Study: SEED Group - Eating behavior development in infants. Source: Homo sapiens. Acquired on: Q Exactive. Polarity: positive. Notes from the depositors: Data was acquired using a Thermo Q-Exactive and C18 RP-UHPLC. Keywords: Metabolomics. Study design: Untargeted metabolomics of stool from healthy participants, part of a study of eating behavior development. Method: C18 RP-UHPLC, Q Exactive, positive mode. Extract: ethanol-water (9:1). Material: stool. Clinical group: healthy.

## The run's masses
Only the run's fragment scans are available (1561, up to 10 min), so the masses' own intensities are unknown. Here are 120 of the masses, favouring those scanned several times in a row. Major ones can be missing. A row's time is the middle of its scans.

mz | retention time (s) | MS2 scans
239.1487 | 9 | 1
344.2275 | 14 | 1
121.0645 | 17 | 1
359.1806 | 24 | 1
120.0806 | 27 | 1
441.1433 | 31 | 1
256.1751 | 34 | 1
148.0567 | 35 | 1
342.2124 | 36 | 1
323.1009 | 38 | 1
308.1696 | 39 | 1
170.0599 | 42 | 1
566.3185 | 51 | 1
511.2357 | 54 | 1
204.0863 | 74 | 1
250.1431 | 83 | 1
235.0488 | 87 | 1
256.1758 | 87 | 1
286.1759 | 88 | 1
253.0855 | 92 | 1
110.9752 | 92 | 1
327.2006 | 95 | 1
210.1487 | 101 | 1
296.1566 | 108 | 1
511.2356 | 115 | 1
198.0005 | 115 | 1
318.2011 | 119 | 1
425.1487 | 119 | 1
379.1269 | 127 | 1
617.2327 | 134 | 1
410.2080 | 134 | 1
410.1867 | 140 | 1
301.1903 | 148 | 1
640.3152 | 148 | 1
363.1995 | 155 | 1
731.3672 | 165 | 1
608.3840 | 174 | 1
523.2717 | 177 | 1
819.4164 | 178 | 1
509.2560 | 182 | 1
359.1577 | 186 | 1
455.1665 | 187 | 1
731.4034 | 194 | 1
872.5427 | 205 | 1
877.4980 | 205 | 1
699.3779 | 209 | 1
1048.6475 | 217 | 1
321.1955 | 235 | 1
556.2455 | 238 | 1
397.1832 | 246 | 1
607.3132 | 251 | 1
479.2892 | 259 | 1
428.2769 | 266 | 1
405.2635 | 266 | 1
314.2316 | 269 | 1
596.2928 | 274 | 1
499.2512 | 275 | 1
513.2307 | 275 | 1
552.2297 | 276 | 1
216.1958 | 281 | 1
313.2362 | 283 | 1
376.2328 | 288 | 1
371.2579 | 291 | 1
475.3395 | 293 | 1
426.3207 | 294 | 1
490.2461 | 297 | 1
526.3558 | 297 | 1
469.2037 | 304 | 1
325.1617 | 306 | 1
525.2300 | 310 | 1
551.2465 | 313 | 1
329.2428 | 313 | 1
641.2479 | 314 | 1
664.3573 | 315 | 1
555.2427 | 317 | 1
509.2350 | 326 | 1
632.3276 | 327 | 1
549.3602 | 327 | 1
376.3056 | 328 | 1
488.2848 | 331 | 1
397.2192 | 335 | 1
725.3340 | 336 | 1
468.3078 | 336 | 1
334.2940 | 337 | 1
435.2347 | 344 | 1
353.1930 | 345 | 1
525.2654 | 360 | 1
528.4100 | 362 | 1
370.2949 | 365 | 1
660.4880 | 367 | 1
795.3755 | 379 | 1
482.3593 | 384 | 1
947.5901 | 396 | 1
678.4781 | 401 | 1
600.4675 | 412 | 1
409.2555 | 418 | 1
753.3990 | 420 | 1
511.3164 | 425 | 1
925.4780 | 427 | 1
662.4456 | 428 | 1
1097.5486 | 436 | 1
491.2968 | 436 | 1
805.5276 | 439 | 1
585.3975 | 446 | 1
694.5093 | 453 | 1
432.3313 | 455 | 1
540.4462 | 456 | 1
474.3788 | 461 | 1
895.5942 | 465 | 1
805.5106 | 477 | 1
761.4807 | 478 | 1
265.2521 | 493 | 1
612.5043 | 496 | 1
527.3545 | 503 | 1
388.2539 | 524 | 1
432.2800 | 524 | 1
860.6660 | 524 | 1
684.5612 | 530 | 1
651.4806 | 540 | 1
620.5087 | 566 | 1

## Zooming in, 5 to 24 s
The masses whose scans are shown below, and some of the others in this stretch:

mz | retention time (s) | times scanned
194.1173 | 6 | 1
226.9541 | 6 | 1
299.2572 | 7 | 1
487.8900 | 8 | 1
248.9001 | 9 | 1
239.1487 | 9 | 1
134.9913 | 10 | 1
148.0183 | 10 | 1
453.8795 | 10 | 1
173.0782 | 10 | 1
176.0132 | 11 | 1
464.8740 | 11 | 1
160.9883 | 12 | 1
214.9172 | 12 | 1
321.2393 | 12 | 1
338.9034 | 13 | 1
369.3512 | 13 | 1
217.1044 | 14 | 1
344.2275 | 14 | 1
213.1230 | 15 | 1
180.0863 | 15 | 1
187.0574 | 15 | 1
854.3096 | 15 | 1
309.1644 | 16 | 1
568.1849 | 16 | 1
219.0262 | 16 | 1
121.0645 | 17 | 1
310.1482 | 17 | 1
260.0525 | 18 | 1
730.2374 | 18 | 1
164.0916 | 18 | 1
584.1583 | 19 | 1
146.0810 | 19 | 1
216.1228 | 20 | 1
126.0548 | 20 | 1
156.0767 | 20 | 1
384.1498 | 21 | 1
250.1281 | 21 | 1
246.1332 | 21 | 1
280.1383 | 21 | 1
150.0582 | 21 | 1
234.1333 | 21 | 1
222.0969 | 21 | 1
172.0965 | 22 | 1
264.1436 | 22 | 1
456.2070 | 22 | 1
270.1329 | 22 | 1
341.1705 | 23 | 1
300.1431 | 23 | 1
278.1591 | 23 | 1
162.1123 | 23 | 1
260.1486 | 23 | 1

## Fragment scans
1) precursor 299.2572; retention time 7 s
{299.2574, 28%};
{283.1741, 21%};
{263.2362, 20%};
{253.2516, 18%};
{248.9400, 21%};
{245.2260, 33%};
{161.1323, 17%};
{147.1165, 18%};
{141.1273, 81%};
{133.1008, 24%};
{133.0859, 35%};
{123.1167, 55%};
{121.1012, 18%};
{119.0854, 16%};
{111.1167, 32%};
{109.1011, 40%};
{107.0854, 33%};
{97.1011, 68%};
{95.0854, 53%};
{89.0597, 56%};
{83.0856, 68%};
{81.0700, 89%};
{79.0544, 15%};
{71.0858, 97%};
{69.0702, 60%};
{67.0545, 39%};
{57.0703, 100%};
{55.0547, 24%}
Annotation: Ion C18H35O3+, likely [M+H]+ of C18H34O3; structure open.
Annotated peaks:
- m/z 55.0547 C4H7+
- m/z 57.0703 C4H9+
- m/z 67.0545 C5H7+
- m/z 69.0702 C5H9+
- m/z 71.0858 C5H11+
- m/z 79.0544 C6H7+
- m/z 81.0700 C6H9+
- m/z 83.0856 C6H11+
- m/z 95.0854 C7H11+
- m/z 97.1011 C7H13+
- m/z 107.0854 C8H11+
- m/z 109.1011 C8H13+ loss of C10H22O3
- m/z 111.1167 C8H15+ loss of C10H20O3
- m/z 119.0854 C9H11+
- m/z 121.1012 C9H13+
- m/z 123.1167 C9H15+ loss of C9H20O3
- m/z 141.1273 C9H17O+ loss of C9H18O2
- m/z 147.1165 C11H15+
- m/z 161.1323 C12H17+
- m/z 245.2260 C18H29+ loss of 3 H2O
- m/z 253.2516 C17H33O+ loss of CH2O2
- m/z 263.2362 C18H31O+ loss of 2 H2O
- m/z 299.2574 C18H35O3+ precursor

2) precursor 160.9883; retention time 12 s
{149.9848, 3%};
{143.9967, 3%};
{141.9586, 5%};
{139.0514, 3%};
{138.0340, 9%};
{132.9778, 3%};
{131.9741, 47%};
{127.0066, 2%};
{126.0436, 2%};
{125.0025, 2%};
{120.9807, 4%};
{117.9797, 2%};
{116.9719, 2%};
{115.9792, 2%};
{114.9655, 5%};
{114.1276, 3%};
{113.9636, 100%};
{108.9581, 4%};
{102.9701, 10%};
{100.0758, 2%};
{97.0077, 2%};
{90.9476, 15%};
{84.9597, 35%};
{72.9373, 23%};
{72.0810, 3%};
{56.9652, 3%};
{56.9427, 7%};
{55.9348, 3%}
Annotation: Reads as inorganic or metal-containing ion.

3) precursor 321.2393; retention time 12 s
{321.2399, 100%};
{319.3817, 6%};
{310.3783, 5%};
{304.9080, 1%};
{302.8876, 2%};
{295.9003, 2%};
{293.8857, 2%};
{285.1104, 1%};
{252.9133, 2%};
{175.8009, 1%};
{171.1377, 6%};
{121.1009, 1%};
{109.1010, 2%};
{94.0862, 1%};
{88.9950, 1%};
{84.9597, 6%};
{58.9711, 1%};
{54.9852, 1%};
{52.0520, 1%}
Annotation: Ion formula C18H34NaO3+; adduct and structure open. Another ion of the same compound would help confirm this.

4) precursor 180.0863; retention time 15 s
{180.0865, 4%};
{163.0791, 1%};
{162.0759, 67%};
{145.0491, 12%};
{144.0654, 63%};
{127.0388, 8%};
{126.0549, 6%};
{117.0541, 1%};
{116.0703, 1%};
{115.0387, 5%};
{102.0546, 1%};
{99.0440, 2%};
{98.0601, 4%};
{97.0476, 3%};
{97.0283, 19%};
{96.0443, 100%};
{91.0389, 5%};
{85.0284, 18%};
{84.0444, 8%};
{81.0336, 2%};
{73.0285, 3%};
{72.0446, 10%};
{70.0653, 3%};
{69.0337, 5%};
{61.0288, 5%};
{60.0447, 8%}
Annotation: Level 3: C6H13NO5 | [M+H]+ | Glucosamine or isomer | NC1C(O)OC(CO)C(O)C1O Could also be 2-amino-3,4,5,6-tetrahydroxyhexanal (NC(C=O)C(O)C(O)C(O)CO).
Annotated peaks:
- m/z 60.0447 C2H6NO+ loss of C4H8O4
- m/z 61.0288 C2H5O2+ loss of C4H9NO3
- m/z 69.0337 C4H5O+
- m/z 70.0653 C4H8N+ loss of C2H6O5
- m/z 72.0446 C3H6NO+ loss of C3H8O4
- m/z 73.0285 C3H5O2+ loss of C3H9NO3
- m/z 81.0336 C5H5O+
- m/z 84.0444 C4H6NO+
- m/z 85.0284 C4H5O2+
- m/z 96.0443 C5H6NO+
- m/z 97.0283 C5H5O2+
- m/z 98.0601 C5H8NO+
- m/z 99.0440 C5H7O2+
- m/z 102.0546 C4H8NO2+ loss of C2H6O3
- m/z 115.0387 C5H7O3+
- m/z 116.0703 C5H10NO2+ loss of CH2O2 + H2O
- m/z 126.0549 C6H8NO2+ loss of 3 H2O
- m/z 127.0388 C6H7O3+ loss of 2 H2O + NH3
- m/z 144.0654 C6H10NO3+ loss of 2 H2O
- m/z 145.0491 C6H9O4+ loss of H2O + NH3
- m/z 162.0759 C6H12NO4+ loss of H2O
- m/z 180.0865 C6H14NO5+ precursor

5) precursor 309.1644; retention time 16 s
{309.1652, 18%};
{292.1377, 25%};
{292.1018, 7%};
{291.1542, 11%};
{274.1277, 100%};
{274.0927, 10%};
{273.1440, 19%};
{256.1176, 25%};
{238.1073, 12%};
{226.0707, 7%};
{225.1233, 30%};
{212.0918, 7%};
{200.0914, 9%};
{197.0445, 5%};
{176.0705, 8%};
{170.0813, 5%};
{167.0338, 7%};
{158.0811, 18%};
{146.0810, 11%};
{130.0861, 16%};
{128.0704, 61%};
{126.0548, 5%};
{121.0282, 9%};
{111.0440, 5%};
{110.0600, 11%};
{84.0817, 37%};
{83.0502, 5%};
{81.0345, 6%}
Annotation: [M+H]+ of C12H24N2O7, probably fructosyl-lysine, NC(CCCCNCC(=O)C(O)C(O)C(O)CO)C(=O)O.
Annotated peaks:
- m/z 84.0817 C5H10N+
- m/z 110.0600 C6H8NO+
- m/z 111.0440 C6H7O2+
- m/z 121.0282 C7H5O2+
- m/z 126.0548 C6H8NO2+
- m/z 128.0704 C6H10NO2+ loss of C6H15NO5
- m/z 130.0861 C6H12NO2+ from *CCCCC(N)C(=O)O
- m/z 146.0810 C6H12NO3+ loss of C6H13NO4
- m/z 158.0811 C7H12NO3+ loss of C5H13NO4
- m/z 167.0338 C8H7O4+
- m/z 176.0705 C10H10NO2+
- m/z 200.0914 C9H14NO4+
- m/z 212.0918 C10H14NO4+
- m/z 225.1233 C11H17N2O3+
- m/z 238.1073 C12H16NO4+
- m/z 256.1176 C12H18NO5+ loss of 2 H2O + NH3
- m/z 273.1440 C12H21N2O5+ loss of 2 H2O
- m/z 274.1277 C12H20NO6+ loss of H2O + NH3
- m/z 291.1542 C12H23N2O6+ loss of H2O
- m/z 292.1377 C12H22NO7+ loss of NH3
- m/z 309.1652 C12H25N2O7+ precursor
Ranked candidates for C12H24N2O7 [M+H]+:
- 0.80 fructosyl-lysine, NC(CCCCNCC(=O)C(O)C(O)C(O)CO)C(=O)O
- 0.05 NCCCCC(NCC(=O)C(O)C(O)C(O)CO)C(=O)O
- 0.15 none of these

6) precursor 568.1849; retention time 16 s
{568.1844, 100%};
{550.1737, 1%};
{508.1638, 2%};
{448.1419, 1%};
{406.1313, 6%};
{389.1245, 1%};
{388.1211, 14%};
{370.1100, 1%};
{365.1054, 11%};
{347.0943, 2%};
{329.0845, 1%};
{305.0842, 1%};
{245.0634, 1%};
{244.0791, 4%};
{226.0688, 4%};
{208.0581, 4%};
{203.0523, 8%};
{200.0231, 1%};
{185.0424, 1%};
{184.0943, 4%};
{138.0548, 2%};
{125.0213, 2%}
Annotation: C20H35NO16, [M+Na]+: Glycan Lacto-N-triaose or an isomer (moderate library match). CC(=O)NC1C(OC2C(O)C(CO)OC(OC3C(CO)OC(O)C(O)C3O)C2O)OC(CO)C(O)C1O.
Annotated peaks:
- m/z 138.0548 C7H8NO2+
- m/z 185.0424 C6H10NaO5+
- m/z 203.0523 C6H12NaO6+
- m/z 208.0581 C8H11NNaO4+
- m/z 226.0688 C8H13NNaO5+
- m/z 244.0791 C8H15NNaO6+
- m/z 245.0634 C8H14NaO7+
- m/z 305.0842 C10H18NaO9+
- m/z 347.0943 C12H20NaO10+
- m/z 365.1054 C12H22NaO11+
- m/z 388.1211 C14H23NNaO10+ loss of C6H12O6
- m/z 406.1313 C14H25NNaO11+ loss of C6H10O5
- m/z 448.1419 C16H27NNaO12+ loss of C4H8O4
- m/z 508.1638 C18H31NNaO14+ loss of C2H4O2
- m/z 550.1737 C20H33NNaO15+ loss of H2O
- m/z 568.1844 C20H35NNaO16+ precursor

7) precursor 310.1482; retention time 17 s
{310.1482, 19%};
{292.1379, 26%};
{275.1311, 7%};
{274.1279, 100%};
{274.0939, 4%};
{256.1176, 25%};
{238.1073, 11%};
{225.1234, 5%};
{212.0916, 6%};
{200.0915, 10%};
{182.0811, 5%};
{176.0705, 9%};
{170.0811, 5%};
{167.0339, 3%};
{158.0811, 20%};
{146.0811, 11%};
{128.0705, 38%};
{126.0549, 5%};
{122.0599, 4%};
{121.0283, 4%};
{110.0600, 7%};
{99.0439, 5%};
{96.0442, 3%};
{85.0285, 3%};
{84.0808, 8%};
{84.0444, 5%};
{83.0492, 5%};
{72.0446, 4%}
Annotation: Ion formula C12H24NO8+; adduct and structure open.
Annotated peaks:
- m/z 83.0492 C5H7O+
- m/z 84.0444 C4H6NO+
- m/z 84.0808 C5H10N+
- m/z 99.0439 C5H7O2+
- m/z 110.0600 C6H8NO+
- m/z 121.0283 C7H5O2+
- m/z 126.0549 C6H8NO2+
- m/z 128.0705 C6H10NO2+ loss of C6H14O6
- m/z 146.0811 C6H12NO3+ loss of C6H12O5
- m/z 158.0811 C7H12NO3+ loss of C5H12O5
- m/z 170.0811 C8H12NO3+
- m/z 176.0705 C10H10NO2+
- m/z 182.0811 C9H12NO3+
- m/z 200.0915 C9H14NO4+
- m/z 212.0916 C10H14NO4+
- m/z 238.1073 C12H16NO4+
- m/z 256.1176 C12H18NO5+ loss of 3 H2O
- m/z 274.1279 C12H20NO6+ loss of 2 H2O
- m/z 292.1379 C12H22NO7+ loss of H2O
- m/z 310.1482 C12H24NO8+ precursor

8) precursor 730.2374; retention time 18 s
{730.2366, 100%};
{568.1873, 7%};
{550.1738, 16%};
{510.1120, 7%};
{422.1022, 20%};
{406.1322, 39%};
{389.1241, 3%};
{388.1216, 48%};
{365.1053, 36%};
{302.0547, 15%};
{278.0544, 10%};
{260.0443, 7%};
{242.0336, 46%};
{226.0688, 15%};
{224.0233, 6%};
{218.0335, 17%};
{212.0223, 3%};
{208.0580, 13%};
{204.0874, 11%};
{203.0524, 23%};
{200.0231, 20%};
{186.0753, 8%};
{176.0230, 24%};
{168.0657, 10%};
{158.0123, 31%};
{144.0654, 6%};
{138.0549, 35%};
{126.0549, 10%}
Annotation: [M+Na]+ of C26H45NO21: Glycan LNT, CC(=O)NC1C(OC2C(O)C(CO)OC(OC3C(CO)OC(O)C(O)C3O)C2O)OC(CO)C(O)C1OC1OC(CO)C(O)C(O)C1O, or an isomer much like it.
Annotated peaks:
- m/z 126.0549 C6H8NO2+
- m/z 138.0549 C7H8NO2+
- m/z 144.0654 C6H10NO3+
- m/z 168.0657 C8H10NO3+
- m/z 186.0753 C8H12NO4+
- m/z 203.0524 C6H12NaO6+
- m/z 204.0874 C8H14NO5+
- m/z 208.0580 C8H11NNaO4+
- m/z 226.0688 C8H13NNaO5+
- m/z 365.1053 C12H22NaO11+
- m/z 388.1216 C14H23NNaO10+
- m/z 406.1322 C14H25NNaO11+
- m/z 550.1738 C20H33NNaO15+ loss of C6H12O6
- m/z 568.1873 C22H34NO16+
- m/z 730.2366 C26H45NNaO21+ precursor
Ranked candidates for C26H45NO21 [M+Na]+:
- 0.48 Glycan LNT, CC(=O)NC1C(OC2C(O)C(CO)OC(OC3C(CO)OC(O)C(O)C3O)C2O)OC(CO)C(O)C1OC1OC(CO)C(O)C(O)C1O
- 0.09 beta-Gal-(1->3)-GlcNAc-(1->3)-Gal-(1->3)-Glc, CC(=O)NC1C(OC2C(O)C(CO)OC(OC3C(O)C(O)OC(CO)C3O)C2O)OC(CO)C(O)C1OC1OC(CO)C(O)C(O)C1O
- 0.43 none of these

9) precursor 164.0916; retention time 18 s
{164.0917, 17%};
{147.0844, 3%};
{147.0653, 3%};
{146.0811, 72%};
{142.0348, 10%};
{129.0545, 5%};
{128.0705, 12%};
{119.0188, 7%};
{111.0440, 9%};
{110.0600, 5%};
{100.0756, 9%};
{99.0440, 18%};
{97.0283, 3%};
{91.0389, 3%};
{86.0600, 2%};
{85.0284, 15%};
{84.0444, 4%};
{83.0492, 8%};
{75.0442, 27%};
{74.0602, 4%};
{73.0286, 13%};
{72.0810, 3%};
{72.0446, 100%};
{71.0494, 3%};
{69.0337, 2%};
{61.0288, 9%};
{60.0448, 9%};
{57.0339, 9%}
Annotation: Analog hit: Glucosamine | NC1C(O)OC(CO)C(O)C1O | [M+H-H2O]+ | delta +2.0157 | +H2. Ion formula C6H14NO4+. The formula is firmer than the structure.
Annotated peaks:
- m/z 57.0339 C3H5O+ loss of C3H9NO3
- m/z 60.0448 C2H6NO+ loss of C4H8O3
- m/z 61.0288 C2H5O2+ loss of C4H9NO2
- m/z 69.0337 C4H5O+
- m/z 71.0494 C4H7O+ loss of C2H7NO3
- m/z 72.0446 C3H6NO+ loss of C3H8O3
- m/z 72.0810 C4H10N+ loss of C2H4O4
- m/z 73.0286 C3H5O2+ loss of C3H9NO2
- m/z 74.0602 C3H8NO+ loss of C3H6O3
- m/z 75.0442 C3H7O2+ loss of C3H7NO2
- m/z 83.0492 C5H7O+
- m/z 84.0444 C4H6NO+
- m/z 85.0284 C4H5O2+
- m/z 86.0600 C4H8NO+ loss of C2H6O3
- m/z 97.0283 C5H5O2+
- m/z 99.0440 C5H7O2+
- m/z 100.0756 C5H10NO+ loss of CH2O2 + H2O
- m/z 110.0600 C6H8NO+ loss of 3 H2O
- m/z 111.0440 C6H7O2+ loss of 2 H2O + NH3
- m/z 128.0705 C6H10NO2+ loss of 2 H2O
- m/z 129.0545 C6H9O3+ loss of H2O + NH3
- m/z 146.0811 C6H12NO3+ loss of H2O
- m/z 147.0653 C6H11O4+ loss of NH3
- m/z 164.0917 C6H14NO4+ precursor

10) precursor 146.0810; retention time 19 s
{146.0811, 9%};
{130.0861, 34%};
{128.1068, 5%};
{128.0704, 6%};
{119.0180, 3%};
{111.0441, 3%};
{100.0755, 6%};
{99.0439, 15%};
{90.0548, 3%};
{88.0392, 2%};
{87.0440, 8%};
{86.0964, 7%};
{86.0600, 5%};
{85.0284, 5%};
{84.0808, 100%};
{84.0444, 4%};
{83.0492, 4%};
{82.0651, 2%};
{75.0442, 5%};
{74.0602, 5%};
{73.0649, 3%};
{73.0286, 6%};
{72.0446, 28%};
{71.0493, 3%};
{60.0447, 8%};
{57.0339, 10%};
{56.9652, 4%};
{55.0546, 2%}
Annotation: Ion formula C6H12NO3+; adduct and structure open.
Annotated peaks:
- m/z 57.0339 C3H5O+ loss of C3H7NO2
- m/z 60.0447 C2H6NO+ loss of C4H6O2
- m/z 72.0446 C3H6NO+ loss of C3H6O2
- m/z 73.0286 C3H5O2+ loss of C3H7NO
- m/z 74.0602 C3H8NO+ loss of C3H4O2
- m/z 75.0442 C3H7O2+ loss of C3H5NO
- m/z 83.0492 C5H7O+ loss of CH5NO2
- m/z 84.0808 C5H10N+ loss of CH2O3
- m/z 85.0284 C4H5O2+ loss of C2H7NO
- m/z 86.0600 C4H8NO+ loss of C2H4O2
- m/z 87.0440 C4H7O2+ loss of C2H5NO
- m/z 99.0439 C5H7O2+ loss of CH5NO
- m/z 100.0755 C5H10NO+ loss of CH2O2
- m/z 128.0704 C6H10NO2+ loss of H2O
- m/z 146.0811 C6H12NO3+ precursor

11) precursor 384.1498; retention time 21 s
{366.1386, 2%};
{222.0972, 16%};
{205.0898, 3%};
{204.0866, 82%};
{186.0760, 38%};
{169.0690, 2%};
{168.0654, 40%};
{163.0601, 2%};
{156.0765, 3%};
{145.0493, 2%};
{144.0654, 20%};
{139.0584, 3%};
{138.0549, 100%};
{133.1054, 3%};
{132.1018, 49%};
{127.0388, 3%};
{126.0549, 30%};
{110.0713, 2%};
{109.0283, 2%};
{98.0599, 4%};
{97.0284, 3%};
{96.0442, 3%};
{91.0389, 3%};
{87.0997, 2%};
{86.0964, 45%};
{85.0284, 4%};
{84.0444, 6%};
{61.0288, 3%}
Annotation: [M+H]+ of C14H25NO11: Gal.beta.1-4GlcNAc, CC(=O)NC1C(O)OC(CO)C(OC2OC(CO)C(O)C(O)C2O)C1O, or an isomer much like it. Likely class: Organooxygen compounds.
Annotated peaks:
- m/z 84.0444 C4H6NO+
- m/z 85.0284 C4H5O2+
- m/z 86.0964 C5H12N+
- m/z 98.0599 C5H8NO+
- m/z 126.0549 C6H8NO2+
- m/z 132.1018 C6H14NO2+
- m/z 138.0549 C7H8NO2+
- m/z 144.0654 C6H10NO3+
- m/z 168.0654 C8H10NO3+
- m/z 186.0760 C8H12NO4+ loss of C6H14O7
- m/z 204.0866 C8H14NO5+ loss of C6H12O6
- m/z 222.0972 C8H16NO6+ loss of C6H10O5
Ranked candidates for C14H25NO11 [M+H]+:
- 0.27 Gal.beta.1-4GlcNAc, CC(=O)NC1C(O)OC(CO)C(OC2OC(CO)C(O)C(O)C2O)C1O
- 0.14 Glycan Lacto-N-biose, CC(=O)NC1C(O)OC(CO)C(O)C1OC1OC(CO)C(O)C(O)C1O
- 0.07 beta-Galp-(1->6)-GlcNAcp, CC(=O)NC1C(O)OC(COC2OC(CO)C(O)C(O)C2O)C(O)C1O
- 0.03 beta-GalpNAc-(1->2)-Galp, CC(=O)NC1C(OC2C(O)OC(CO)C(O)C2O)OC(CO)C(O)C1O
- 0.49 none of these

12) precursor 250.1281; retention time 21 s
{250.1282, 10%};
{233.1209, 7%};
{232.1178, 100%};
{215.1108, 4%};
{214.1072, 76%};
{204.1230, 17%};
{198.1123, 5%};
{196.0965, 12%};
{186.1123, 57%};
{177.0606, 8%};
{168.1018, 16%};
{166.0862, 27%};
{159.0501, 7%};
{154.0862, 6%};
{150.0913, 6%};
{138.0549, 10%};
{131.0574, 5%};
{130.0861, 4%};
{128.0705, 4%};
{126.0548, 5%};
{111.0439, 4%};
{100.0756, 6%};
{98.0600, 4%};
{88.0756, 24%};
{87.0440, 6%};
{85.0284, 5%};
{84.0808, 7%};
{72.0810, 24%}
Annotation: Ion C10H20NO6+, likely [M+H]+ of C10H19NO6; structure open.
Annotated peaks:
- m/z 72.0810 C4H10N+ loss of C6H10O6
- m/z 84.0808 C5H10N+ loss of C5H10O6
- m/z 85.0284 C4H5O2+ loss of C6H15NO4
- m/z 87.0440 C4H7O2+ loss of C6H13NO4
- m/z 88.0756 C4H10NO+ loss of C6H10O5
- m/z 98.0600 C5H8NO+ loss of C5H12O5
- m/z 100.0756 C5H10NO+ loss of C5H10O5
- m/z 111.0439 C6H7O2+
- m/z 126.0548 C6H8NO2+
- m/z 128.0705 C6H10NO2+ loss of C4H10O4
- m/z 130.0861 C6H12NO2+ loss of C4H8O4
- m/z 138.0549 C7H8NO2+
- m/z 150.0913 C9H12NO+
- m/z 154.0862 C8H12NO2+
- m/z 166.0862 C9H12NO2+
- m/z 168.1018 C9H14NO2+
- m/z 186.1123 C9H16NO3+ loss of CH2O2 + H2O
- m/z 196.0965 C10H14NO3+ loss of 3 H2O
- m/z 204.1230 C9H18NO4+ loss of CH2O2
- m/z 214.1072 C10H16NO4+ loss of 2 H2O
- m/z 232.1178 C10H18NO5+ loss of H2O
- m/z 250.1282 C10H20NO6+ precursor
Ranked candidates for C10H19NO6 [M+H]+:
- 0.12 CC(C)C(NCC1(O)OCC(O)C1O)C(=O)O (in silico)
- 0.08 CC(C)C(NCC(=O)C(O)C(O)CO)C(=O)O
- 0.80 none of these

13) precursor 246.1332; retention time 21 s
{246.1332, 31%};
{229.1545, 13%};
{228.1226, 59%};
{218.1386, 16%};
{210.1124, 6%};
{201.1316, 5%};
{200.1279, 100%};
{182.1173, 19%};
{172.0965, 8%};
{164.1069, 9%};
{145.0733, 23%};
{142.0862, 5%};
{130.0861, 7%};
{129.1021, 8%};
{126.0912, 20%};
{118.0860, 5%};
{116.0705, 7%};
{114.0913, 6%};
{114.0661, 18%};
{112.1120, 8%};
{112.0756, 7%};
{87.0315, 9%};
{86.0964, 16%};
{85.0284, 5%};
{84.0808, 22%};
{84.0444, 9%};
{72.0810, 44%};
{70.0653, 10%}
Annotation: Ion formula C11H20NO5+; adduct and structure open.
Annotated peaks:
- m/z 70.0653 C4H8N+ loss of C7H12O5
- m/z 72.0810 C4H10N+ loss of C7H10O5
- m/z 84.0444 C4H6NO+ loss of C7H14O4
- m/z 84.0808 C5H10N+ loss of C6H10O5
- m/z 85.0284 C4H5O2+ loss of C7H15NO3
- m/z 86.0964 C5H12N+ loss of C6H8O5
- m/z 112.0756 C6H10NO+ loss of C5H10O4
- m/z 112.1120 C7H14N+ loss of C4H6O5
- m/z 114.0913 C6H12NO+ loss of C5H8O4
- m/z 116.0705 C5H10NO2+ loss of C6H10O3
- m/z 118.0860 C5H12NO2+ loss of C6H8O3
- m/z 126.0912 C7H12NO+ loss of C4H8O4
- m/z 130.0861 C6H12NO2+ loss of C5H8O3
- m/z 142.0862 C7H12NO2+ loss of C4H8O3
- m/z 164.1069 C10H14NO+
- m/z 172.0965 C8H14NO3+ loss of C3H6O2
- m/z 182.1173 C10H16NO2+ loss of CH2O2 + H2O
- m/z 200.1279 C10H18NO3+ loss of CH2O2
- m/z 210.1124 C11H16NO3+ loss of 2 H2O
- m/z 218.1386 C10H20NO4+ loss of CO
- m/z 228.1226 C11H18NO4+ loss of H2O
- m/z 246.1332 C11H20NO5+ precursor

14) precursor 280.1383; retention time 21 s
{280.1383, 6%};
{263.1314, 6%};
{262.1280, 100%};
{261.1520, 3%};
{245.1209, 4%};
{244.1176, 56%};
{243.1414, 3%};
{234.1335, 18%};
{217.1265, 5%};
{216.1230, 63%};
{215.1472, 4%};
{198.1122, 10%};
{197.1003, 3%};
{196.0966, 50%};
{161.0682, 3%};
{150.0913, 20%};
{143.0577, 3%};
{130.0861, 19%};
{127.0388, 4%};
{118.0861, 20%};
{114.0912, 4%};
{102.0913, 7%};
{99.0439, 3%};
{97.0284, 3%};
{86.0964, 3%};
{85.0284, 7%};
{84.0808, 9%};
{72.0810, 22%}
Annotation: Level 3: related to the [M+H]+ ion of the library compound, CC(C)(C)C(N)C(=O)OCC(=O)C(O)C(O)C(O)CO, with -CH2 (-14.0157 Da). Likely C11H21NO7, observed as [M+H]+. Probably one CH2 fewer (demethylated form or lower homolog); the site is not known. The link is tentative.
Annotated peaks:
- m/z 72.0810 C4H10N+
- m/z 84.0808 C5H10N+ loss of C6H12O7
- m/z 85.0284 C4H5O2+ loss of C7H17NO5
- m/z 86.0964 C5H12N+ loss of C6H10O7
- m/z 97.0284 C5H5O2+
- m/z 102.0913 C5H12NO+ loss of C6H10O6
- m/z 114.0912 C6H12NO+ loss of C5H10O6
- m/z 118.0861 C5H12NO2+ loss of C6H10O5
- m/z 130.0861 C6H12NO2+ loss of C5H10O5
- m/z 150.0913 C9H12NO+
- m/z 196.0966 C10H14NO3+
- m/z 198.1122 C10H16NO3+
- m/z 216.1230 C10H18NO4+ loss of CH2O2 + H2O
- m/z 234.1335 C10H20NO5+ loss of CH2O2
- m/z 244.1176 C11H18NO5+ loss of 2 H2O
- m/z 262.1280 C11H20NO6+ loss of H2O
- m/z 280.1383 C11H22NO7+ precursor

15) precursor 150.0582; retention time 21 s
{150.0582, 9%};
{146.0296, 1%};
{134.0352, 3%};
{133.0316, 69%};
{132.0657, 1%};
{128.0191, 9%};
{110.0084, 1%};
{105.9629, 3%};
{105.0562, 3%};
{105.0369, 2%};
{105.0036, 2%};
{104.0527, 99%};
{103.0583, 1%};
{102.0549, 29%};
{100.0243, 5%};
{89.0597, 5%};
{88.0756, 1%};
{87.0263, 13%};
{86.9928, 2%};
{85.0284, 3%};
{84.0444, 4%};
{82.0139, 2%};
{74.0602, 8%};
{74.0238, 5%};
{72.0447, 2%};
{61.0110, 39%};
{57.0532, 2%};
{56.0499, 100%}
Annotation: Neutral formula C5H11NO2S ([M+H]+); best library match Methionine, SMILES CSCCC(N)C(=O)O.
Annotated peaks:
- m/z 56.0499 C3H6N+ loss of C2H6O2S
- m/z 61.0110 C2H5S+ loss of C3H7NO2
- m/z 74.0238 C2H4NO2+ loss of C3H8S
- m/z 74.0602 C3H8NO+ loss of C2H4OS
- m/z 84.0444 C4H6NO+
- m/z 85.0284 C4H5O2+
- m/z 87.0263 C4H7S+ loss of CH5NO2
- m/z 102.0549 C4H8NO2+ loss of CH4S
- m/z 104.0527 C4H10NS+ loss of CH2O2
- m/z 105.0369 C4H9OS+ loss of CH3NO
- m/z 133.0316 C5H9O2S+ loss of NH3
- m/z 150.0582 C5H12NO2S+ precursor

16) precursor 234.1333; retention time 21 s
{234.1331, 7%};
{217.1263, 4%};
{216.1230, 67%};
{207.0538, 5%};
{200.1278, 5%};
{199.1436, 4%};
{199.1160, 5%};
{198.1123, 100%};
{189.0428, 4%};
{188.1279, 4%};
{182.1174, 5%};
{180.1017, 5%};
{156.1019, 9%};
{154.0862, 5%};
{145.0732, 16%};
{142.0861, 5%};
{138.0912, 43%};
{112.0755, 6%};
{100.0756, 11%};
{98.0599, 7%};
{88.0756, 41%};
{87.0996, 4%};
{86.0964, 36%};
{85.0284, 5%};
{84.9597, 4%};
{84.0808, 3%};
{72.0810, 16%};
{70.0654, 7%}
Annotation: Ion formula C10H20NO5+; adduct and structure open.
Annotated peaks:
- m/z 70.0654 C4H8N+ loss of C6H12O5
- m/z 72.0810 C4H10N+ loss of C6H10O5
- m/z 85.0284 C4H5O2+ loss of C6H15NO3
- m/z 86.0964 C5H12N+ loss of C5H8O5
- m/z 88.0756 C4H10NO+ loss of C6H10O4
- m/z 98.0599 C5H8NO+ loss of C5H12O4
- m/z 100.0756 C5H10NO+ loss of C5H10O4
- m/z 112.0755 C6H10NO+ loss of C4H10O4
- m/z 138.0912 C8H12NO+
- m/z 142.0861 C7H12NO2+ loss of C3H8O3
- m/z 154.0862 C8H12NO2+
- m/z 156.1019 C8H14NO2+ loss of C2H6O3
- m/z 180.1017 C10H14NO2+ loss of 3 H2O
- m/z 198.1123 C10H16NO3+ loss of 2 H2O
- m/z 216.1230 C10H18NO4+ loss of H2O
- m/z 234.1331 C10H20NO5+ precursor

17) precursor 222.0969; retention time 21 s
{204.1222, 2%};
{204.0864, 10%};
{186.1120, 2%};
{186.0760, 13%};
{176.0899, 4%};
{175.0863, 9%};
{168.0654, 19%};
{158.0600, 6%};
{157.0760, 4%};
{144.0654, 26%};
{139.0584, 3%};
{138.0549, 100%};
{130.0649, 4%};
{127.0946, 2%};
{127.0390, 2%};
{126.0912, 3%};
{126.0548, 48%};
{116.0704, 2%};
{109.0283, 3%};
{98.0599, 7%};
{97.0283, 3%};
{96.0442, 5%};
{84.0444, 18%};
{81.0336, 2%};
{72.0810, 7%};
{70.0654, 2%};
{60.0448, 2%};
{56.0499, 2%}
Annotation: Ion formula C8H16NO6+; adduct and structure open. Likely class: Organooxygen compounds.
Annotated peaks:
- m/z 72.0810 C4H10N+ loss of C4H6O6
- m/z 84.0444 C4H6NO+ loss of C4H10O5
- m/z 96.0442 C5H6NO+
- m/z 98.0599 C5H8NO+ loss of C3H8O5
- m/z 126.0548 C6H8NO2+
- m/z 138.0549 C7H8NO2+
- m/z 144.0654 C6H10NO3+ loss of C2H6O3
- m/z 168.0654 C8H10NO3+ loss of 3 H2O
- m/z 186.0760 C8H12NO4+ loss of 2 H2O
- m/z 204.0864 C8H14NO5+ loss of H2O

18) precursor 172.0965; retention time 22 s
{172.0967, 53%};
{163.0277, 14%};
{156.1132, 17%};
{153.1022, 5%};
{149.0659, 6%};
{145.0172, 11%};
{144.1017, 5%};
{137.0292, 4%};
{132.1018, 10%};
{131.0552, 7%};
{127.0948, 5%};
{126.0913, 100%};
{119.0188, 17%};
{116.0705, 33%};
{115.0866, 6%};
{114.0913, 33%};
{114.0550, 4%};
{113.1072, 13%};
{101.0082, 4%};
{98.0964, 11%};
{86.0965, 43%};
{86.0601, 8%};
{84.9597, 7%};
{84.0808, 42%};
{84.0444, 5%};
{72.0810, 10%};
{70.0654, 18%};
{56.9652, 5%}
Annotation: Ion formula C8H14NO3+; adduct and structure open.
Annotated peaks:
- m/z 70.0654 C4H8N+ loss of C4H6O3
- m/z 72.0810 C4H10N+ loss of C4H4O3
- m/z 84.0444 C4H6NO+ loss of C4H8O2
- m/z 84.0808 C5H10N+ loss of C3H4O3
- m/z 86.0601 C4H8NO+ loss of C4H6O2
- m/z 86.0965 C5H12N+ loss of C3H2O3
- m/z 98.0964 C6H12N+ loss of C2H2O3
- m/z 114.0913 C6H12NO+ loss of C2H2O2
- m/z 116.0705 C5H10NO2+ loss of C3H4O
- m/z 126.0913 C7H12NO+ loss of CH2O2
- m/z 144.1017 C7H14NO2+ loss of CO
- m/z 172.0967 C8H14NO3+ precursor

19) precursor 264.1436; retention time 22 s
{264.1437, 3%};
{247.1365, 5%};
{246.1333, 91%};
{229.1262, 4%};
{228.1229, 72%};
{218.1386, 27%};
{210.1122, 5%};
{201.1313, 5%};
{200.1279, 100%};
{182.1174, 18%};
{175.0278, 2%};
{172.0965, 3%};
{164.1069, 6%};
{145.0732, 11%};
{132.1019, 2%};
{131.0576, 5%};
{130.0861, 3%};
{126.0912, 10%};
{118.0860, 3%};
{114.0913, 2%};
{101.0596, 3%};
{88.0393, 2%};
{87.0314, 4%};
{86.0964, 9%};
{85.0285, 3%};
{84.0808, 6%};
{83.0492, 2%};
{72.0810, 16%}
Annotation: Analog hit: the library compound | CC(C)CC(NC(C=O)C(O)C(O)C(O)CO)C(=O)O | [M+H]+ | delta -30.0106 | -CH2O. That gives C11H21NO6 ([M+H]+). The link is tentative.
Annotated peaks:
- m/z 85.0285 C4H5O2+ loss of C7H17NO4
- m/z 86.0964 C5H12N+ loss of C6H10O6
- m/z 88.0393 C3H6NO2+ loss of C8H16O4
- m/z 132.1019 C6H14NO2+ loss of C5H8O4
- m/z 164.1069 C10H14NO+
- m/z 182.1174 C10H16NO2+
- m/z 200.1279 C10H18NO3+ loss of CH2O2 + H2O
- m/z 210.1122 C11H16NO3+ loss of 3 H2O
- m/z 218.1386 C10H20NO4+ loss of CH2O2
- m/z 228.1229 C11H18NO4+ loss of 2 H2O
- m/z 246.1333 C11H20NO5+ loss of H2O
- m/z 264.1437 C11H22NO6+ precursor

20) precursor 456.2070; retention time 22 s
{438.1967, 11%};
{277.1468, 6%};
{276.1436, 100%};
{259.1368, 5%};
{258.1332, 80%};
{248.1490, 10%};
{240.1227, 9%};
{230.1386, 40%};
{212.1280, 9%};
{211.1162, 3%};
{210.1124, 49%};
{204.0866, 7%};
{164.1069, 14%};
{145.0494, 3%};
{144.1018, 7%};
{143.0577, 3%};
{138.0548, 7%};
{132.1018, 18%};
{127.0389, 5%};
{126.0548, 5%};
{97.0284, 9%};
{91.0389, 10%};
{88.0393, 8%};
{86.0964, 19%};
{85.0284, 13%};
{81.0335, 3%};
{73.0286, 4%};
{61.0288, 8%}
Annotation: Ion formula C18H34NO12+; adduct and structure open.
Annotated peaks:
- m/z 61.0288 C2H5O2+
- m/z 85.0284 C4H5O2+
- m/z 86.0964 C5H12N+
- m/z 88.0393 C3H6NO2+
- m/z 91.0389 C3H7O3+
- m/z 97.0284 C5H5O2+
- m/z 126.0548 C6H8NO2+
- m/z 127.0389 C6H7O3+
- m/z 132.1018 C6H14NO2+
- m/z 138.0548 C7H8NO2+
- m/z 144.1018 C7H14NO2+
- m/z 164.1069 C10H14NO+
- m/z 204.0866 C8H14NO5+
- m/z 210.1124 C11H16NO3+
- m/z 212.1280 C11H18NO3+
- m/z 230.1386 C11H20NO4+
- m/z 240.1227 C12H18NO4+
- m/z 248.1490 C11H22NO5+
- m/z 258.1332 C12H20NO5+ loss of C6H14O7
- m/z 276.1436 C12H22NO6+ loss of C6H12O6
- m/z 438.1967 C18H32NO11+ loss of H2O

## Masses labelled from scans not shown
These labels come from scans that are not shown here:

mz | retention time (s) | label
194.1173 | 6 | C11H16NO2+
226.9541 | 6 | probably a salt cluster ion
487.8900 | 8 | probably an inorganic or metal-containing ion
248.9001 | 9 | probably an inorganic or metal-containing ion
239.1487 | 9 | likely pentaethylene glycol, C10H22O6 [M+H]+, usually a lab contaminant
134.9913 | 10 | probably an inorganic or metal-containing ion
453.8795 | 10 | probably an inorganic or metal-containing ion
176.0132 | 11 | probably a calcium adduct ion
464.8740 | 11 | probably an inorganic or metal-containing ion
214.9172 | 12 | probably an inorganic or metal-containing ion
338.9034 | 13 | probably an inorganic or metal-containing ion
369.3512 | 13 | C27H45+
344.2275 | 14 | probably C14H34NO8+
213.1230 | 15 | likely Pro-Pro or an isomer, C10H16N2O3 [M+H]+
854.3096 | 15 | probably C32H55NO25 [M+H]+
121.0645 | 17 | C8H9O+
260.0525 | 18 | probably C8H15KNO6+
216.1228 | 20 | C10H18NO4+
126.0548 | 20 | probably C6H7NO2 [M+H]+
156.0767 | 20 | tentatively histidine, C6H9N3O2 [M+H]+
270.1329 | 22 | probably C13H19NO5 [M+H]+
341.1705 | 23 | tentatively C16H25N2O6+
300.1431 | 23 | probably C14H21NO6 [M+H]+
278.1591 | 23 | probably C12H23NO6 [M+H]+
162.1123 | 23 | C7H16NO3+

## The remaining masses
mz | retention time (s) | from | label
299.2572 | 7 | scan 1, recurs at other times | probably C18H34O3 [M+H]+ (perhaps background, or a peak's tail)
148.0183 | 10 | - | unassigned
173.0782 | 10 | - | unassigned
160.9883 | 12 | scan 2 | probably an inorganic or metal-containing ion
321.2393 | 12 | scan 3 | probably C18H34NaO3+
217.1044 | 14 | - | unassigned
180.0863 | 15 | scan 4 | tentatively Glucosamine or an isomer, C6H13NO5 [M+H]+
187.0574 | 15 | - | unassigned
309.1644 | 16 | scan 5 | likely fructosyl-lysine, C12H24N2O7 [M+H]+
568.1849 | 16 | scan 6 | tentatively Glycan Lacto-N-triaose or an isomer, C20H35NO16 [M+Na]+
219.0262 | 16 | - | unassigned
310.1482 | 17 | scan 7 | C12H24NO8+
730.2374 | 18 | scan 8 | Glycan LNT or an isomer, C26H45NO21 [M+Na]+
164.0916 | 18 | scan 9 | C6H14NO4+
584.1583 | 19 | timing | probably [M+K]+ of the molecule that gives 568.1849 (tentatively Glycan Lacto-N-triaose or an isomer)
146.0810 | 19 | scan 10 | C6H12NO3+
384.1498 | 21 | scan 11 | Gal.beta.1-4GlcNAc or an isomer, C14H25NO11 [M+H]+
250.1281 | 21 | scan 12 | probably C10H19NO6 [M+H]+
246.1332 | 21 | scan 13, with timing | probably [M+H-H2O]+ of the molecule that gives 264.1436 (C11H21NO6)
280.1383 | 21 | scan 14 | probably C11H21NO7 [M+H]+
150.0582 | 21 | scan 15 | putatively Methionine, C5H11NO2S [M+H]+
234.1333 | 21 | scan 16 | C10H20NO5+
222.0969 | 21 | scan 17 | C8H16NO6+
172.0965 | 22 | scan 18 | C8H14NO3+
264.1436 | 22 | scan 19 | probably C11H21NO6 [M+H]+
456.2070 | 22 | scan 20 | C18H34NO12+
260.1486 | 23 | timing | probably [M+H-H2O]+ of the molecule that gives 278.1591 (C12H23NO6)

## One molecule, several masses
- At 16 s, 2 masses probably come from one molecule, tentatively Glycan Lacto-N-triaose or an isomer (C20H35NO16): 568.1849 [M+Na]+ and 584.1583 [M+K]+.
- At 22 s, 2 masses probably come from one molecule, C11H21NO6: 264.1436 [M+H]+ and 246.1332 [M+H-H2O]+.
- At 23 s, 2 masses probably come from one molecule, C12H23NO6: 278.1591 [M+H]+ and 260.1486 [M+H-H2O]+.